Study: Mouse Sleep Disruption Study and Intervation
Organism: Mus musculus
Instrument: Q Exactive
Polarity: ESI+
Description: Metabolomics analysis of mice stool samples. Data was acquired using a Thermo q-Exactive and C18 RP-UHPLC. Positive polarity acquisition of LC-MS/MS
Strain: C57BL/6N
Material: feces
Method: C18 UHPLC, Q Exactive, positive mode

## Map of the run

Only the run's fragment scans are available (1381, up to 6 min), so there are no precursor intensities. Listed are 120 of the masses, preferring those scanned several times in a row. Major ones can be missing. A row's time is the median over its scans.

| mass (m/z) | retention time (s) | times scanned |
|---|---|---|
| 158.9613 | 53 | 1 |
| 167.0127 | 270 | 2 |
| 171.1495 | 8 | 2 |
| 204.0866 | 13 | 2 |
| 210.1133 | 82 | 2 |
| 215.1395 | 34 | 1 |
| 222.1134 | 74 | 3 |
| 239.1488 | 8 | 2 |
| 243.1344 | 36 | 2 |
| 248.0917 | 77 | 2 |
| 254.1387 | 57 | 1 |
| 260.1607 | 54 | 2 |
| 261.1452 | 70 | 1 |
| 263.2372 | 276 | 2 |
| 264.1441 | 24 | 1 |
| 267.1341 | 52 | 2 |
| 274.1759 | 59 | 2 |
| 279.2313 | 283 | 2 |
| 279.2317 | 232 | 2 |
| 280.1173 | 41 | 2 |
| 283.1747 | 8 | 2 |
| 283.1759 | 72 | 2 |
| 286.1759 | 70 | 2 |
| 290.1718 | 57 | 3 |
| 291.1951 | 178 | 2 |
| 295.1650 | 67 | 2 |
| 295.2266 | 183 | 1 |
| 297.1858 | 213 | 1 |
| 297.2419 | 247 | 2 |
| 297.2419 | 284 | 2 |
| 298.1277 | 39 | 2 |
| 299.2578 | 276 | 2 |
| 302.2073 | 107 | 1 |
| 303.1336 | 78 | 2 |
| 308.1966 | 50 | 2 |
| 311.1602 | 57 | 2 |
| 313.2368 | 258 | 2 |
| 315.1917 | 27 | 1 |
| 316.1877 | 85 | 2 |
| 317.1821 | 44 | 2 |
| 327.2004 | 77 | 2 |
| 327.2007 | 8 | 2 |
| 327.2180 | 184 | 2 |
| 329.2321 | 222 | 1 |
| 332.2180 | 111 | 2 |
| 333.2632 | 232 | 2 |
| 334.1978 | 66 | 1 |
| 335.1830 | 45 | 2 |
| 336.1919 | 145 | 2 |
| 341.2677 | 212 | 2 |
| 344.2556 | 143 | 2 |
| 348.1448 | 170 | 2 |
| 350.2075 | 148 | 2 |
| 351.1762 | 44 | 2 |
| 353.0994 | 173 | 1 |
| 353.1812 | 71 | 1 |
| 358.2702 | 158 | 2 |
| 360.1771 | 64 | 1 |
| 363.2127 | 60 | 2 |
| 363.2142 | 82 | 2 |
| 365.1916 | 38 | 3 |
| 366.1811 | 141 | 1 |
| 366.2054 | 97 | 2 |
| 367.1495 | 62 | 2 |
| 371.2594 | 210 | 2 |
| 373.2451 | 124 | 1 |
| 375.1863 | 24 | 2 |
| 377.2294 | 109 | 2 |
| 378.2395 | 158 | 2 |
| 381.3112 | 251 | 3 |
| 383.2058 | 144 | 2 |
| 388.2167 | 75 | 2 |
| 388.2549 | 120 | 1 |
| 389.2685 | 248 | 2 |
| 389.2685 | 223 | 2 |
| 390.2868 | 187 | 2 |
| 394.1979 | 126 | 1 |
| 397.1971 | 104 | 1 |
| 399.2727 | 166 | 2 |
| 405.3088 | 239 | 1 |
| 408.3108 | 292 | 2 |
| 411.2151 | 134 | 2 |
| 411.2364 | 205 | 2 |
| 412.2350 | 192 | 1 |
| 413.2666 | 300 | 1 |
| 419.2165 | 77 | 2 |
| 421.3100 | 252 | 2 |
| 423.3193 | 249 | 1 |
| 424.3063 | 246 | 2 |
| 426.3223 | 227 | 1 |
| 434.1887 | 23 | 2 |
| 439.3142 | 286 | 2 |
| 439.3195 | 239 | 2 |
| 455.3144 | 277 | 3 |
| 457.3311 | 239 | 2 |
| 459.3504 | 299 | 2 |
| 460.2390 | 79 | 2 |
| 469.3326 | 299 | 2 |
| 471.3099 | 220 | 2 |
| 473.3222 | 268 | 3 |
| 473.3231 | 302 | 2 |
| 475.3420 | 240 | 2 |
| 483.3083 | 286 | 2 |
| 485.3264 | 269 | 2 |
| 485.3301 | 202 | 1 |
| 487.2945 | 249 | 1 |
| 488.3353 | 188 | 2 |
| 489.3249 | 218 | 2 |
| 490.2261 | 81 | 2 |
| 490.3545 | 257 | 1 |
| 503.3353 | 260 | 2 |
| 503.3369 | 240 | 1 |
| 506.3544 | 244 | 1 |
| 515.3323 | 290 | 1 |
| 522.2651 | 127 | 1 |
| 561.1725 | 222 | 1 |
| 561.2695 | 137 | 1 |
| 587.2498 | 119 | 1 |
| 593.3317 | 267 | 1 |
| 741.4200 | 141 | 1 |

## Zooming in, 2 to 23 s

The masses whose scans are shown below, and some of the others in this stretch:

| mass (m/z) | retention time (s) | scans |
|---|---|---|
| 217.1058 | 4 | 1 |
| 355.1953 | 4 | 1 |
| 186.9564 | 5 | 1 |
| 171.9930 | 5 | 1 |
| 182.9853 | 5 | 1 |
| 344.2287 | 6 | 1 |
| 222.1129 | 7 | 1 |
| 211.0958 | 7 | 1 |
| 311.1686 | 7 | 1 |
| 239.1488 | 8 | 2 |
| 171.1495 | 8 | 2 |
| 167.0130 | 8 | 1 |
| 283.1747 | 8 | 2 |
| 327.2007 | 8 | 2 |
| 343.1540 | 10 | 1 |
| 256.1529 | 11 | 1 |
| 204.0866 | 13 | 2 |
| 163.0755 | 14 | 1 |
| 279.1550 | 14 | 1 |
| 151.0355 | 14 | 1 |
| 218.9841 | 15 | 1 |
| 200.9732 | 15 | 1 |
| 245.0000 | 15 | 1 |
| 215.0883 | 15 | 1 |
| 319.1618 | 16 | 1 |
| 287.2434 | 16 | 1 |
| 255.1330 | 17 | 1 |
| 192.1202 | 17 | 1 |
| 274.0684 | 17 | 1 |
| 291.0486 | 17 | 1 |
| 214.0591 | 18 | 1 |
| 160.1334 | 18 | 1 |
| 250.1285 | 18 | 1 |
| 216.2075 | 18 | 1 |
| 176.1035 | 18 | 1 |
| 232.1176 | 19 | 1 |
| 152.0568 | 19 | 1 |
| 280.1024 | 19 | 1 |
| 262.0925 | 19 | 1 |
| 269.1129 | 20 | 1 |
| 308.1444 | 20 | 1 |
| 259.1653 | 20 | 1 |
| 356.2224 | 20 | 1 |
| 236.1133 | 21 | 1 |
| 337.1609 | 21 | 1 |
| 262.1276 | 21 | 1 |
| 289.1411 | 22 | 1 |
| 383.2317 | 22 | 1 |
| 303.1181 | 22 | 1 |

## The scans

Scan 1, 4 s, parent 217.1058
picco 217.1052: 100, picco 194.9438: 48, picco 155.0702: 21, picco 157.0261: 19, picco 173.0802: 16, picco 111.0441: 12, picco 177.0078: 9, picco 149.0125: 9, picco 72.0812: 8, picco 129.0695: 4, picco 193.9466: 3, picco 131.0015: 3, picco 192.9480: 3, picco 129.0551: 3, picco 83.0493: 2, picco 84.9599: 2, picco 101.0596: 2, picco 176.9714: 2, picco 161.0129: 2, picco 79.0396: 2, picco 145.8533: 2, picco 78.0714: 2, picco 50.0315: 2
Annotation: Small ions: 129.0695 C10H9+, 129.0551 C6H9O3+, 72.0812 C4H10N+. No formula scored well. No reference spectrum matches.

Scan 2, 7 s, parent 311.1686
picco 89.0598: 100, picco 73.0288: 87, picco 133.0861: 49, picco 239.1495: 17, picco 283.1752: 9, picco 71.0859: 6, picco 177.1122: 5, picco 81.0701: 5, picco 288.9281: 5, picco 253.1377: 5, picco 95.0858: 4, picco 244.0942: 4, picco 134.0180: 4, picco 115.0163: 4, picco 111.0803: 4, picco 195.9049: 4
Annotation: Likely O=COCCOCCOCCOCCOCCOCCO (C13H26O8, [M+H]+). Estimated probability 0.71. Class: Carboxylic acids and derivatives.
Candidates for C13H26O8 [M+H]+, with the chance of each: O=COCCOCCOCCOCCOCCOCCO: 0.71; O=C(O)CCOCCOCCOCCOCCOCCO: 0.03; not listed: 0.26
Assigned peaks: m/z 283.1752 C12H27O7+ (CO lost); m/z 239.1495 C10H23O6+ (C3H4O2 lost); m/z 177.1122 C8H17O4+ (piece *CCOCCOCCOCCO); m/z 133.0861 C6H13O3+ (piece *CCOCCOCCO); m/z 95.0858 C7H11+; m/z 89.0598 C4H9O2+ (piece *CCOCCO); m/z 81.0701 C6H9+; m/z 73.0288 C3H5O2+; m/z 71.0859 C5H11+

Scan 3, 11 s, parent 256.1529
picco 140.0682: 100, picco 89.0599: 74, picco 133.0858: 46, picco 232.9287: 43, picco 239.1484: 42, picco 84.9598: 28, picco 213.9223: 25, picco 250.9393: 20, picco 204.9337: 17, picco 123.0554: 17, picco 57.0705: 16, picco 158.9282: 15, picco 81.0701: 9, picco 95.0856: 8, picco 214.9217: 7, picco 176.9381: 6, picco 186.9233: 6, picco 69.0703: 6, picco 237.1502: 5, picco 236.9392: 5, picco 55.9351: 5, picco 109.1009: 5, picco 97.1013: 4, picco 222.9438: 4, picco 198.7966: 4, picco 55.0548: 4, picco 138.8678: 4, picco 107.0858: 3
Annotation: Ion formula probably C13H22NO4+. This spectrum alone may not be enough to confirm it. Some main peaks are unassigned, so the spectrum may be mixed.

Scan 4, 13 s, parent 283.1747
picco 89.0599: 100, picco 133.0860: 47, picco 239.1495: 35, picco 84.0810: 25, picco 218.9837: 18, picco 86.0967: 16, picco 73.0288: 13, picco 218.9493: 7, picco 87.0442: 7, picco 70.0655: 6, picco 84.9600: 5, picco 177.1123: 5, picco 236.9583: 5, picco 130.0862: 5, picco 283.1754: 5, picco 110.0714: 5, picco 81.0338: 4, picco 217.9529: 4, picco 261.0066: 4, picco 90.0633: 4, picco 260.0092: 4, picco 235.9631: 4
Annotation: Small ions: 89.0599 C4H9O2+, 87.0442 C4H7O2+, 86.0967 C5H12N+, 84.0810 C5H10N+, 73.0288 C3H5O2+, 70.0655 C4H8N+. No formula scored well. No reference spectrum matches.

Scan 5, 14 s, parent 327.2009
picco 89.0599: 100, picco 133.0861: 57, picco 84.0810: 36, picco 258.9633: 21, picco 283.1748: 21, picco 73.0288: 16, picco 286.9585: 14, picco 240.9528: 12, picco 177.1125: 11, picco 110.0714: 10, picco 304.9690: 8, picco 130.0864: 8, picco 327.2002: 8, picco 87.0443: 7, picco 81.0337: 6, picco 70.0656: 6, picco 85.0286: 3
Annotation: Small ions: 89.0599 C4H9O2+, 87.0443 C4H7O2+, 84.0810 C5H10N+, 73.0288 C3H5O2+, 70.0656 C4H8N+. No formula scored well. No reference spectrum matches.

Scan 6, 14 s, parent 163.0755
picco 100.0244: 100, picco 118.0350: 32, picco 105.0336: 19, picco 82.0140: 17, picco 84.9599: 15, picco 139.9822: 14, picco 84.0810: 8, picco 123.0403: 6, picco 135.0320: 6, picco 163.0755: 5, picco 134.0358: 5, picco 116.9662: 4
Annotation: Ion formula probably C10H11O2+. Some main peaks are unassigned, so the spectrum may be mixed.

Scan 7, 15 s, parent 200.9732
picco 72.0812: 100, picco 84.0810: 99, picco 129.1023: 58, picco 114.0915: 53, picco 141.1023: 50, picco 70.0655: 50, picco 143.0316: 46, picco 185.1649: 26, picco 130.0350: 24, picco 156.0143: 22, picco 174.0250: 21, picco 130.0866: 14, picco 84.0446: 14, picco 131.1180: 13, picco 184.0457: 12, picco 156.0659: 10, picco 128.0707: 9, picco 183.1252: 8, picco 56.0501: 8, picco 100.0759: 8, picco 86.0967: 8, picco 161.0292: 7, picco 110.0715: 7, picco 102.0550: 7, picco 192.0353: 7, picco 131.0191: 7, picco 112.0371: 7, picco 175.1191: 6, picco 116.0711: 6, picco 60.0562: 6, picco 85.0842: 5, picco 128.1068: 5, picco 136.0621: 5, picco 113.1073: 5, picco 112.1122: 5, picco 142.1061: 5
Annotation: No formula scored well. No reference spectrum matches.

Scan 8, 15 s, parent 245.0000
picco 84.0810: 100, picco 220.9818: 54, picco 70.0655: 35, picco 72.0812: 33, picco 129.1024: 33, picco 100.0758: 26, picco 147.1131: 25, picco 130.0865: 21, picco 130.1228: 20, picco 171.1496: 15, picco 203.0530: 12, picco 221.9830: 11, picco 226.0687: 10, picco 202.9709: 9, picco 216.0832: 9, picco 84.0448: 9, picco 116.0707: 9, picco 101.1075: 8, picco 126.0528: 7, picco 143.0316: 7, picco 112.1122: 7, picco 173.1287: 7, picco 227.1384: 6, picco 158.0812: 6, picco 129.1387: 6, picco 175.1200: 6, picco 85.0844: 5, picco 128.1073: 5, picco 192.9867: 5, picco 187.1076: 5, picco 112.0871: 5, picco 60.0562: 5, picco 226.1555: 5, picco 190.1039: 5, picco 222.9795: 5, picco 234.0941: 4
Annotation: No formula scored well. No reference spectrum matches.

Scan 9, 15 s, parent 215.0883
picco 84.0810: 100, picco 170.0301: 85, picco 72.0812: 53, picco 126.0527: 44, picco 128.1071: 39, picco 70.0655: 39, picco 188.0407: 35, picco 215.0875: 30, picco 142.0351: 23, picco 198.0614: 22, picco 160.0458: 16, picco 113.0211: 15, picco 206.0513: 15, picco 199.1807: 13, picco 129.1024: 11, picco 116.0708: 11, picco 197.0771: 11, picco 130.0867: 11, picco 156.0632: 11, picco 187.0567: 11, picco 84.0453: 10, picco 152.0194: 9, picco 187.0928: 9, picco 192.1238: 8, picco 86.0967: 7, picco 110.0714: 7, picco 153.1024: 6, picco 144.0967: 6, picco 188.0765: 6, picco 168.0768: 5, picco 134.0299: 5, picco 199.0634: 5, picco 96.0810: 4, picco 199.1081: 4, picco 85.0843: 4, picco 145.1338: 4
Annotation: Precursor loses NH3 to 198.0614, H2O to 197.0771, C2H4 to 187.0567, C2H7N to 170.0301. No formula scored well. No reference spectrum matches.

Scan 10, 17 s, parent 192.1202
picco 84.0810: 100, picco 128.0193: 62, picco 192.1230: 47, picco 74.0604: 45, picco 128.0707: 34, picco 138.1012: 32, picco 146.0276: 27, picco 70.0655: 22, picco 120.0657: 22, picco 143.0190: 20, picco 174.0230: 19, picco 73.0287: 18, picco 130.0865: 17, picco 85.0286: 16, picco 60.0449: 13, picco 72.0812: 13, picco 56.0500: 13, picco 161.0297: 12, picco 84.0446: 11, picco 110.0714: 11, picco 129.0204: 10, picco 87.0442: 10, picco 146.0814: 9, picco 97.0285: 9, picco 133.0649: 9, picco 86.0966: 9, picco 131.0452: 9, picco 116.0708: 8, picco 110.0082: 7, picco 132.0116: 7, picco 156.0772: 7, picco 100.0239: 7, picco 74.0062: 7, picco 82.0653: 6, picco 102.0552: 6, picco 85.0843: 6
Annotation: C8H18NO4+; most likely C8H17NO4 as [M+H]+. No structure assigned. Estimated probability 0.82.
Assigned peaks: m/z 192.1230 C8H18NO4+ precursor; m/z 146.0814 C6H12NO3+ (C2H6O lost); m/z 128.0707 C6H10NO2+; m/z 116.0708 C5H10NO2+ (C3H8O2 lost); m/z 102.0552 C4H8NO2+ (C4H10O2 lost); m/z 97.0285 C5H5O2+; m/z 87.0442 C4H7O2+ (C4H11NO2 lost); m/z 86.0966 C5H12N+ (C3H6O4 lost); m/z 85.0286 C4H5O2+; m/z 84.0810 C5H10N+ (C3H8O4 lost); m/z 84.0446 C4H6NO+; m/z 82.0653 C5H8N+; m/z 74.0604 C3H8NO+ (C5H10O3 lost); m/z 73.0287 C3H5O2+ (C5H13NO2 lost); m/z 72.0812 C4H10N+ (C4H8O4 lost); m/z 70.0655 C4H8N+ (C4H10O4 lost); m/z 60.0449 C2H6NO+ (C6H12O3 lost); m/z 56.0500 C3H6N+ (C5H12O4 lost)

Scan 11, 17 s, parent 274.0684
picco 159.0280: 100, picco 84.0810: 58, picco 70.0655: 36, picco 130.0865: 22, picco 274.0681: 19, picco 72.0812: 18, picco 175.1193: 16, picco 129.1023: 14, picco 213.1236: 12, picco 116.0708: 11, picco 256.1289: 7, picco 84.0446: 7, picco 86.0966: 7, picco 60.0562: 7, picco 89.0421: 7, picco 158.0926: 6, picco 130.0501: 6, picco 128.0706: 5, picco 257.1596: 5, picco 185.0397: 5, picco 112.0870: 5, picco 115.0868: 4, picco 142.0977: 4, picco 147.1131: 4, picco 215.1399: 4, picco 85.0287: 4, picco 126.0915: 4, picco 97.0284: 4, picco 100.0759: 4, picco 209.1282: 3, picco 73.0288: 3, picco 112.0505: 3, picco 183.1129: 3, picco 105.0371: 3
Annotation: Small ions: 130.0501 C5H8NO3+, 116.0708 C5H10NO2+, 86.0966 C5H12N+, 84.0810 C5H10N+, 84.0446 C4H6NO+, 72.0812 C4H10N+, 70.0655 C4H8N+. No formula scored well. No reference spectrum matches.

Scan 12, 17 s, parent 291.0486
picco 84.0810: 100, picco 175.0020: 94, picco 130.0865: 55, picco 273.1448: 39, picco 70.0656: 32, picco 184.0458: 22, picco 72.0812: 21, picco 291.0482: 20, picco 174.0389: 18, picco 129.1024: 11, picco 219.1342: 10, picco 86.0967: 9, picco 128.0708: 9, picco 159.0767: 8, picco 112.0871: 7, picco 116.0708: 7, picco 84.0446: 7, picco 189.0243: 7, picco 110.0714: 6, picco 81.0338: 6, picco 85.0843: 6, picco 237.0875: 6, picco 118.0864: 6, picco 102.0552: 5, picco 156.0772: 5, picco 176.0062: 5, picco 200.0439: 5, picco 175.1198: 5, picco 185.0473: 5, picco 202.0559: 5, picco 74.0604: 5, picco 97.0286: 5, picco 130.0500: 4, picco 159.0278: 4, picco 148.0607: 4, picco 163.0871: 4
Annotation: Small ions: 116.0708 C5H10NO2+, 102.0552 C4H8NO2+, 86.0967 C5H12N+, 84.0810 C5H10N+, 84.0446 C4H6NO+, 72.0812 C4H10N+, 70.0656 C4H8N+. Formula candidates: C8H12N4O6P+, score 0.08. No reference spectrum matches.

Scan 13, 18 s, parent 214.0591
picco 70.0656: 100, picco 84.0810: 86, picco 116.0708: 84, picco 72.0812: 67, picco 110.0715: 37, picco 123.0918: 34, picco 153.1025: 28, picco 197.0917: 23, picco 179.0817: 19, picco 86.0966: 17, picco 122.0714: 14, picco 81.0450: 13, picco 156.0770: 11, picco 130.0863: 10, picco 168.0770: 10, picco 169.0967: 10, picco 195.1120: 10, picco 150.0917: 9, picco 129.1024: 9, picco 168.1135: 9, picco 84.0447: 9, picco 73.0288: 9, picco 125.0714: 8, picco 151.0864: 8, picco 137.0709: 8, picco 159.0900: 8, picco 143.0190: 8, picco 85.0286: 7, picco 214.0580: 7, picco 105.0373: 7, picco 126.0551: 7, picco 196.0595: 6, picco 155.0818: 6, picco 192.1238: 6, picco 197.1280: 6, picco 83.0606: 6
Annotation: Ion formula probably C6H13KN3O3+. A better scan would help confirm this. Estimated probability 0.74.
Candidates for C6H13N3O3 [M+K]+, with the chance of each: Citrulline, NC(=O)NCCCC(N)C(=O)O: 0.27; not listed: 0.73
Assigned peaks: m/z 214.0580 C6H13KN3O3+ precursor; m/z 156.0770 C6H10N3O2+; m/z 126.0551 C6H8NO2+; m/z 125.0714 C6H9N2O+; m/z 122.0714 C6H8N3+; m/z 116.0708 C5H10NO2+ (CH3KN2O lost); m/z 110.0715 C5H8N3+; m/z 86.0966 C5H12N+ (CHKN2O3 lost); m/z 85.0286 C4H5O2+ (C2H8KN3O lost); m/z 84.0810 C5H10N+ (CH3KN2O3 lost); m/z 84.0447 C4H6NO+ (C2H7KN2O2 lost); m/z 83.0606 C4H7N2+ (C2H6KNO3 lost); m/z 81.0450 C4H5N2+; m/z 73.0288 C3H5O2+ (C3H8KN3O lost); m/z 72.0812 C4H10N+ (C2H3KN2O3 lost); m/z 70.0656 C4H8N+ (C2H5KN2O3 lost)

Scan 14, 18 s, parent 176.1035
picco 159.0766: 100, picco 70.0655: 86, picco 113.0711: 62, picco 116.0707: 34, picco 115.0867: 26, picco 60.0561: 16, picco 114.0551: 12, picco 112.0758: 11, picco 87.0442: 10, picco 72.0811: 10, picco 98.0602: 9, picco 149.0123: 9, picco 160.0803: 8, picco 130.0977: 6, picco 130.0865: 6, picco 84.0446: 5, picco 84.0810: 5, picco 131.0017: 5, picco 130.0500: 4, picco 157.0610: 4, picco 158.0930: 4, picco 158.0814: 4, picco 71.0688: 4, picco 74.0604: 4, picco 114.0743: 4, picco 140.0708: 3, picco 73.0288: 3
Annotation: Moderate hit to Citrulline, C(=O)(O)C(N)CCCNC(N)=O; C6H13N3O3 as [M+H]+. The formula is firmer than the structure. Belongs to Organic acids and derivatives / Carboxylic acids and derivatives.
Assigned peaks: m/z 159.0766 C6H11N2O3+ (NH3 lost); m/z 116.0707 C5H10NO2+ (CH4N2O lost); m/z 115.0867 C5H11N2O+ (CH3NO2 lost); m/z 114.0551 C5H8NO2+ (CH6N2O lost); m/z 113.0711 C5H9N2O+ (CH5NO2 lost); m/z 70.0655 C4H8N+ (C2H6N2O3 lost)

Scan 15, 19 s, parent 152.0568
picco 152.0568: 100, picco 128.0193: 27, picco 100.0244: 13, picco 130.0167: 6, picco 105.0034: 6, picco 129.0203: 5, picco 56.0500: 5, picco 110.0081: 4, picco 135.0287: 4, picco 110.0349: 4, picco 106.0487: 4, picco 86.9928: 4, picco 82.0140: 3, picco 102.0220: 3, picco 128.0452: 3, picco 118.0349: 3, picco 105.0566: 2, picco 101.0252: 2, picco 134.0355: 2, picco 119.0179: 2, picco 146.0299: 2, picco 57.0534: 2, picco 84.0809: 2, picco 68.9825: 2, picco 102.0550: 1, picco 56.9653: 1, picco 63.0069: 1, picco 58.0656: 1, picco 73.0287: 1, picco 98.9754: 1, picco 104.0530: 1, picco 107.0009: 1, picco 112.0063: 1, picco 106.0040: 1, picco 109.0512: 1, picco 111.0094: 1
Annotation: The ion is C5H6N5O+.

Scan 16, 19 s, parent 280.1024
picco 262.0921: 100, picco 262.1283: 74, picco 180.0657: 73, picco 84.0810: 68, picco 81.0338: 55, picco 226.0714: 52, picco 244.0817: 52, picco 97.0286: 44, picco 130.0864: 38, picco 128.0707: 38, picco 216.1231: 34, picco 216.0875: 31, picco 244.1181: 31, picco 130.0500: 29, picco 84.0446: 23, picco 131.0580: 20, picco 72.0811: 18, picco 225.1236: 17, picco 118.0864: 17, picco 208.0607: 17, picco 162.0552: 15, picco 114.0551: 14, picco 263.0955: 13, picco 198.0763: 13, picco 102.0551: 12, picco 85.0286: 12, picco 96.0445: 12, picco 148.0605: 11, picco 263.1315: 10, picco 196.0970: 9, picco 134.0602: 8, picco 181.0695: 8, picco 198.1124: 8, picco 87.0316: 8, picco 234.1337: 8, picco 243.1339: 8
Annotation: C10H18NO8+; most likely C10H17NO8 as [M+H]+. No structure assigned. A better scan would help confirm this. Estimated probability 0.87.
Candidates for C10H17NO8 [M+H]+, with the chance of each: O=C(O)CCC(NCC1(O)OCC(O)C1O)C(=O)O (in silico): 0.06; O=C(O)CCC(NCC(=O)C(O)C(O)CO)C(=O)O (in silico): 0.03; NC(CCC(=O)O)C(=O)OCC1OC(O)C(O)C1O: 0.03; not listed: 0.88
Assigned peaks: m/z 262.0921 C10H16NO7+ (H2O lost); m/z 244.0817 C10H14NO6+ (2 H2O lost); m/z 226.0714 C10H12NO5+ (3 H2O lost); m/z 216.0875 C9H14NO5+ (CH2O2 + H2O lost); m/z 208.0607 C10H10NO4+; m/z 198.0763 C9H12NO4+; m/z 180.0657 C9H10NO3+; m/z 162.0552 C9H8NO2+; m/z 148.0605 C5H10NO4+ (C5H8O4 lost); m/z 134.0602 C8H8NO+; m/z 130.0500 C5H8NO3+ (C5H10O5 lost); m/z 128.0707 C6H10NO2+ (C4H8O6 lost); m/z 118.0864 C5H12NO2+ (C5H6O6 lost); m/z 114.0551 C5H8NO2+ (C5H10O6 lost); m/z 102.0551 C4H8NO2+ (C6H10O6 lost); m/z 97.0286 C5H5O2+ (C5H13NO6 lost); m/z 96.0445 C5H6NO+ (C5H12O7 lost); m/z 85.0286 C4H5O2+ (C6H13NO6 lost); m/z 84.0810 C5H10N+ (C5H8O8 lost); m/z 84.0446 C4H6NO+ (C6H12O7 lost); m/z 81.0338 C5H5O+ (C5H13NO7 lost); m/z 72.0811 C4H10N+

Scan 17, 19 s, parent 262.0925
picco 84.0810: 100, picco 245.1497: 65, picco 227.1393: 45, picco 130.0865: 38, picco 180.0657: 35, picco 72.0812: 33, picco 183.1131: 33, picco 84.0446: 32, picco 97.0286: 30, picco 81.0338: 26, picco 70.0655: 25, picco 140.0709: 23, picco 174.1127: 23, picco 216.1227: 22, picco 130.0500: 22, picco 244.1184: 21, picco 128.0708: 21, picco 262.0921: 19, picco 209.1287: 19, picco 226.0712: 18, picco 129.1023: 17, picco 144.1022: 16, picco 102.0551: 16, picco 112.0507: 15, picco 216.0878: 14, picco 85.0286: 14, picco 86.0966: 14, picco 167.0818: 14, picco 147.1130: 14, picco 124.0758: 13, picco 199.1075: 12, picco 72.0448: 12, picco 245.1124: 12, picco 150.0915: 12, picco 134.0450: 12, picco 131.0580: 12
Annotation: Comes out with scan 16, and together they fit one molecule, C10H17NO8, as [M+H]+ there and [M+H-H2O]+ here. The ion is then C10H16NO7+.
Assigned peaks: m/z 262.0921 C10H16NO7+ precursor; m/z 226.0712 C10H12NO5+ (2 H2O lost); m/z 216.0878 C9H14NO5+ (CH2O2 lost); m/z 180.0657 C9H10NO3+; m/z 174.1127 C8H16NO3+ (C2O4 lost); m/z 150.0915 C9H12NO+ (CH4O6 lost); m/z 144.1022 C7H14NO2+ (C3H2O5 lost); m/z 140.0709 C7H10NO2+ (C3H6O5 lost); m/z 134.0450 C4H8NO4+ (C6H8O3 lost); m/z 130.0500 C5H8NO3+ (C5H8O4 lost); m/z 128.0708 C6H10NO2+ (C4H6O5 lost); m/z 124.0758 C7H10NO+ (C3H6O6 lost); m/z 102.0551 C4H8NO2+ (C6H8O5 lost); m/z 97.0286 C5H5O2+ (C5H11NO5 lost); m/z 86.0966 C5H12N+ (C5H4O7 lost); m/z 85.0286 C4H5O2+ (C6H11NO5 lost); m/z 84.0810 C5H10N+ (C5H6O7 lost); m/z 84.0446 C4H6NO+ (C6H10O6 lost); m/z 81.0338 C5H5O+ (C5H11NO6 lost); m/z 72.0812 C4H10N+ (C6H6O7 lost); m/z 72.0448 C3H6NO+ (C7H10O6 lost); m/z 70.0655 C4H8N+ (C6H8O7 lost)

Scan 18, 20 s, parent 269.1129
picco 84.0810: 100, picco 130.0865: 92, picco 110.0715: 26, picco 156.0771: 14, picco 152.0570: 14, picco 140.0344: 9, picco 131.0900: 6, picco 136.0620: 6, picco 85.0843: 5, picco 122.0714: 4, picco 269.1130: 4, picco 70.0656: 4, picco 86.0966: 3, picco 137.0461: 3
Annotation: C12H17N2O5+; most likely C12H16N2O5 as [M+H]+. No structure assigned. Estimated probability 0.82. Class: Carboxylic acids and derivatives.
Candidates for C12H16N2O5 [M+H]+, with the chance of each: NC(CCCCn1cc(C(=O)O)ccc1=O)C(=O)O: 0.25; NC(CCCCn1c(C(=O)O)cccc1=O)C(=O)O (in silico): 0.03; not listed: 0.72
Assigned peaks: m/z 269.1130 C12H17N2O5+ precursor; m/z 140.0344 C6H6NO3+ (C6H11NO2 lost); m/z 84.0810 C5H10N+ (C7H7NO5 lost)

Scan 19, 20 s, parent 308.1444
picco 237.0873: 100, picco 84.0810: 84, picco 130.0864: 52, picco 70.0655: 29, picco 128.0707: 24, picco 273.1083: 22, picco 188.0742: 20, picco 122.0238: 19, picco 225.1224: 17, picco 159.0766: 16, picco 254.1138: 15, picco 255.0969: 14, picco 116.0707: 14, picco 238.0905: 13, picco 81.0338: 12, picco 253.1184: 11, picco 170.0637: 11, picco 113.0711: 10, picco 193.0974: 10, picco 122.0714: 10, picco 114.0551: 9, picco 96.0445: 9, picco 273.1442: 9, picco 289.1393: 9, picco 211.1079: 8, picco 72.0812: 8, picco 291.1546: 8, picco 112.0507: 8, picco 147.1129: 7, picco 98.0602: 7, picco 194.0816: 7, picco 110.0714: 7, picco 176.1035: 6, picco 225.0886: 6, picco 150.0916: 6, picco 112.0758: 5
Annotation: Precursor loses H2O + NH3 to 273.1083, 3 H2O to 254.1138. Small ions: 147.1129 C6H15N2O2+, 116.0707 C5H10NO2+, 114.0551 C5H8NO2+, 113.0711 C5H9N2O+, 84.0810 C5H10N+, 72.0812 C4H10N+, 70.0655 C4H8N+. No formula scored well. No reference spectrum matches.

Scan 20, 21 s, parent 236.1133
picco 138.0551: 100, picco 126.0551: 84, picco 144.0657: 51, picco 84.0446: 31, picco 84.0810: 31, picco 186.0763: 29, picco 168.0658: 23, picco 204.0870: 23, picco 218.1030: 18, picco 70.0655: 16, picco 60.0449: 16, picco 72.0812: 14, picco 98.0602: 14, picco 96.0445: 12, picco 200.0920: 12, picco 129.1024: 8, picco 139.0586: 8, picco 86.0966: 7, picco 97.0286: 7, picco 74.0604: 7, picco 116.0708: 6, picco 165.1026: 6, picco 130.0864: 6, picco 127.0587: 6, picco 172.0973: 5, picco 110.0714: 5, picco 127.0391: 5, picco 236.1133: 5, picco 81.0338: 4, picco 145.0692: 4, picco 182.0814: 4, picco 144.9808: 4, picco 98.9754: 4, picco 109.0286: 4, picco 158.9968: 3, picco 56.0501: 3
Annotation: [M+H]+ of C9H17NO6; probably Methyl 2-acetamido-2-deoxy-glucopyranoside, COC1OC(CO)C(O)C(O)C1NC(C)=O or a near isomer. Estimated probability 0.81. Class: Organooxygen compounds.
Candidates for C9H17NO6 [M+H]+, with the chance of each: Methyl 2-acetamido-2-deoxy-glucopyranoside, COC1OC(CO)C(O)C(O)C1NC(C)=O: 0.29; COC1OC(CO)C(O)C(NC(C)=O)C1O: 0.04; COC1OC(C(O)CO)C(O)C1NC(C)=O: 0.03; not listed: 0.64
Assigned peaks: m/z 236.1133 C9H18NO6+ precursor; m/z 218.1030 C9H16NO5+ (H2O lost); m/z 204.0870 C8H14NO5+ (CH4O lost); m/z 200.0920 C9H14NO4+ (2 H2O lost); m/z 186.0763 C8H12NO4+; m/z 172.0973 C8H14NO3+ (CH2O2 + H2O lost); m/z 168.0658 C8H10NO3+; m/z 144.0657 C6H10NO3+ (C3H8O3 lost); m/z 138.0551 C7H8NO2+; m/z 127.0391 C6H7O3+; m/z 126.0551 C6H8NO2+; m/z 116.0708 C5H10NO2+ (C4H8O4 lost); m/z 98.0602 C5H8NO+ (C4H10O5 lost); m/z 97.0286 C5H5O2+; m/z 96.0445 C5H6NO+; m/z 86.0966 C5H12N+ (C4H6O6 lost); m/z 84.0810 C5H10N+ (C4H8O6 lost); m/z 84.0446 C4H6NO+ (C5H12O5 lost); m/z 81.0338 C5H5O+; m/z 74.0604 C3H8NO+ (C6H10O5 lost); m/z 72.0812 C4H10N+ (C5H8O6 lost); m/z 70.0655 C4H8N+ (C5H10O6 lost); m/z 60.0449 C2H6NO+ (C7H12O5 lost)

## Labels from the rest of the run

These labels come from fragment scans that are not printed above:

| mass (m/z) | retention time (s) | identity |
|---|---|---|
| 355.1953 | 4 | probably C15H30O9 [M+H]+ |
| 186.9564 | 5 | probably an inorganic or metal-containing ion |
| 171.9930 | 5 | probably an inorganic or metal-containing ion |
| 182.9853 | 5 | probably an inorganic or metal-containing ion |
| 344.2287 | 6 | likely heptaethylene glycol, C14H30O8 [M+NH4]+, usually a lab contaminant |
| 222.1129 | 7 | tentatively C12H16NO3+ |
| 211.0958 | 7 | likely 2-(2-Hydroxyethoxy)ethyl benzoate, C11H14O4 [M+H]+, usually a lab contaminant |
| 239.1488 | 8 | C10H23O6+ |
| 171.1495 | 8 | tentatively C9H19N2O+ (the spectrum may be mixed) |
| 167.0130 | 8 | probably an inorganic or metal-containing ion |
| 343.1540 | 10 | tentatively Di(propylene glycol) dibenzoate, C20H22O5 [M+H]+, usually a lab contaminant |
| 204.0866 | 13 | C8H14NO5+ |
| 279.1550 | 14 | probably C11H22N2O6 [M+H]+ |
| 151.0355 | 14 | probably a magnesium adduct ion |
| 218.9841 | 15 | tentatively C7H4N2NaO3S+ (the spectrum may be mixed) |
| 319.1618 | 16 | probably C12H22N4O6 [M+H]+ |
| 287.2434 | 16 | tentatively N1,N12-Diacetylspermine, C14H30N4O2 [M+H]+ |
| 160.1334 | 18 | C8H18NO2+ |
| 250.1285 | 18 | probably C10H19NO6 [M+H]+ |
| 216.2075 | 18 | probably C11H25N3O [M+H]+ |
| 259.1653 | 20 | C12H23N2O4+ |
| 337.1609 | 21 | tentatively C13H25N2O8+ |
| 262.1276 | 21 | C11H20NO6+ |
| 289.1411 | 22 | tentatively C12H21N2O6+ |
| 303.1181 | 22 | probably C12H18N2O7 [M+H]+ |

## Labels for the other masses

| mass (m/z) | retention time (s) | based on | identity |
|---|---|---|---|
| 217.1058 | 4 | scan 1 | unassigned |
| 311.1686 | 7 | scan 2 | likely O=COCCOCCOCCOCCOCCOCCO, C13H26O8 [M+H]+, usually a lab contaminant |
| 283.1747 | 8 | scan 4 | unassigned |
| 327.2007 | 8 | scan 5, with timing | probably [M+H]+ of the molecule that gives 344.2287 (likely heptaethylene glycol), usually a lab contaminant |
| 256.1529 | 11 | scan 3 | tentatively C13H22NO4+ (the spectrum may be mixed) |
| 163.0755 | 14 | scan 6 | tentatively C10H11O2+ (the spectrum may be mixed) |
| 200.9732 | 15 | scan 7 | unassigned |
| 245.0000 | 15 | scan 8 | unassigned |
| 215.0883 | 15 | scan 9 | unassigned |
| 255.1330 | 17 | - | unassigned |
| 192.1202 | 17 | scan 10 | probably C8H17NO4 [M+H]+ |
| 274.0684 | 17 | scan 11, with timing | probably [M+K]+ of the molecule that gives 236.1133 (likely Methyl 2-acetamido-2-deoxy-glucopyranoside or an isomer) |
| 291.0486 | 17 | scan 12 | unassigned |
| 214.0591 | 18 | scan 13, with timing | probably [M+K]+ of the molecule that gives 176.1035 (tentatively Citrulline or an isomer) |
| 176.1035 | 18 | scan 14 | tentatively Citrulline or an isomer, C6H13N3O3 [M+H]+ |
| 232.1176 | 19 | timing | probably [M+H-H2O]+ of the molecule that gives 250.1285 (C10H19NO6) |
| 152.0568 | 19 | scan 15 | probably C5H6N5O+ |
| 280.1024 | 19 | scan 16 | probably C10H17NO8 [M+H]+ |
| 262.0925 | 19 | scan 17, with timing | probably [M+H-H2O]+ of the molecule that gives 280.1024 (C10H17NO8) |
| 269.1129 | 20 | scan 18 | probably C12H16N2O5 [M+H]+ |
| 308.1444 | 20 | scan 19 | unassigned |
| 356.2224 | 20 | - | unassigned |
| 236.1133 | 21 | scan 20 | likely Methyl 2-acetamido-2-deoxy-glucopyranoside or an isomer, C9H17NO6 [M+H]+ |
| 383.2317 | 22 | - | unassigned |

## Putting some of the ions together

- At 6 s, 2 masses probably come from one molecule, likely heptaethylene glycol (C14H30O8), usually a lab contaminant: 344.2287 [M+NH4]+ and 327.2007 [M+H]+.
- At 18 s, 2 masses probably come from one molecule, C10H19NO6: 250.1285 [M+H]+ and 232.1176 [M+H-H2O]+.
- At 18 s, 2 masses probably come from one molecule, tentatively Citrulline or an isomer (C6H13N3O3): 176.1035 [M+H]+ and 214.0591 [M+K]+.
- At 19 s, 2 masses probably come from one molecule, C10H17NO8: 280.1024 [M+H]+ and 262.0925 [M+H-H2O]+.
- At 21 s, 2 masses probably come from one molecule, likely Methyl 2-acetamido-2-deoxy-glucopyranoside or an isomer (C9H17NO6): 236.1133 [M+H]+ and 274.0684 [M+K]+.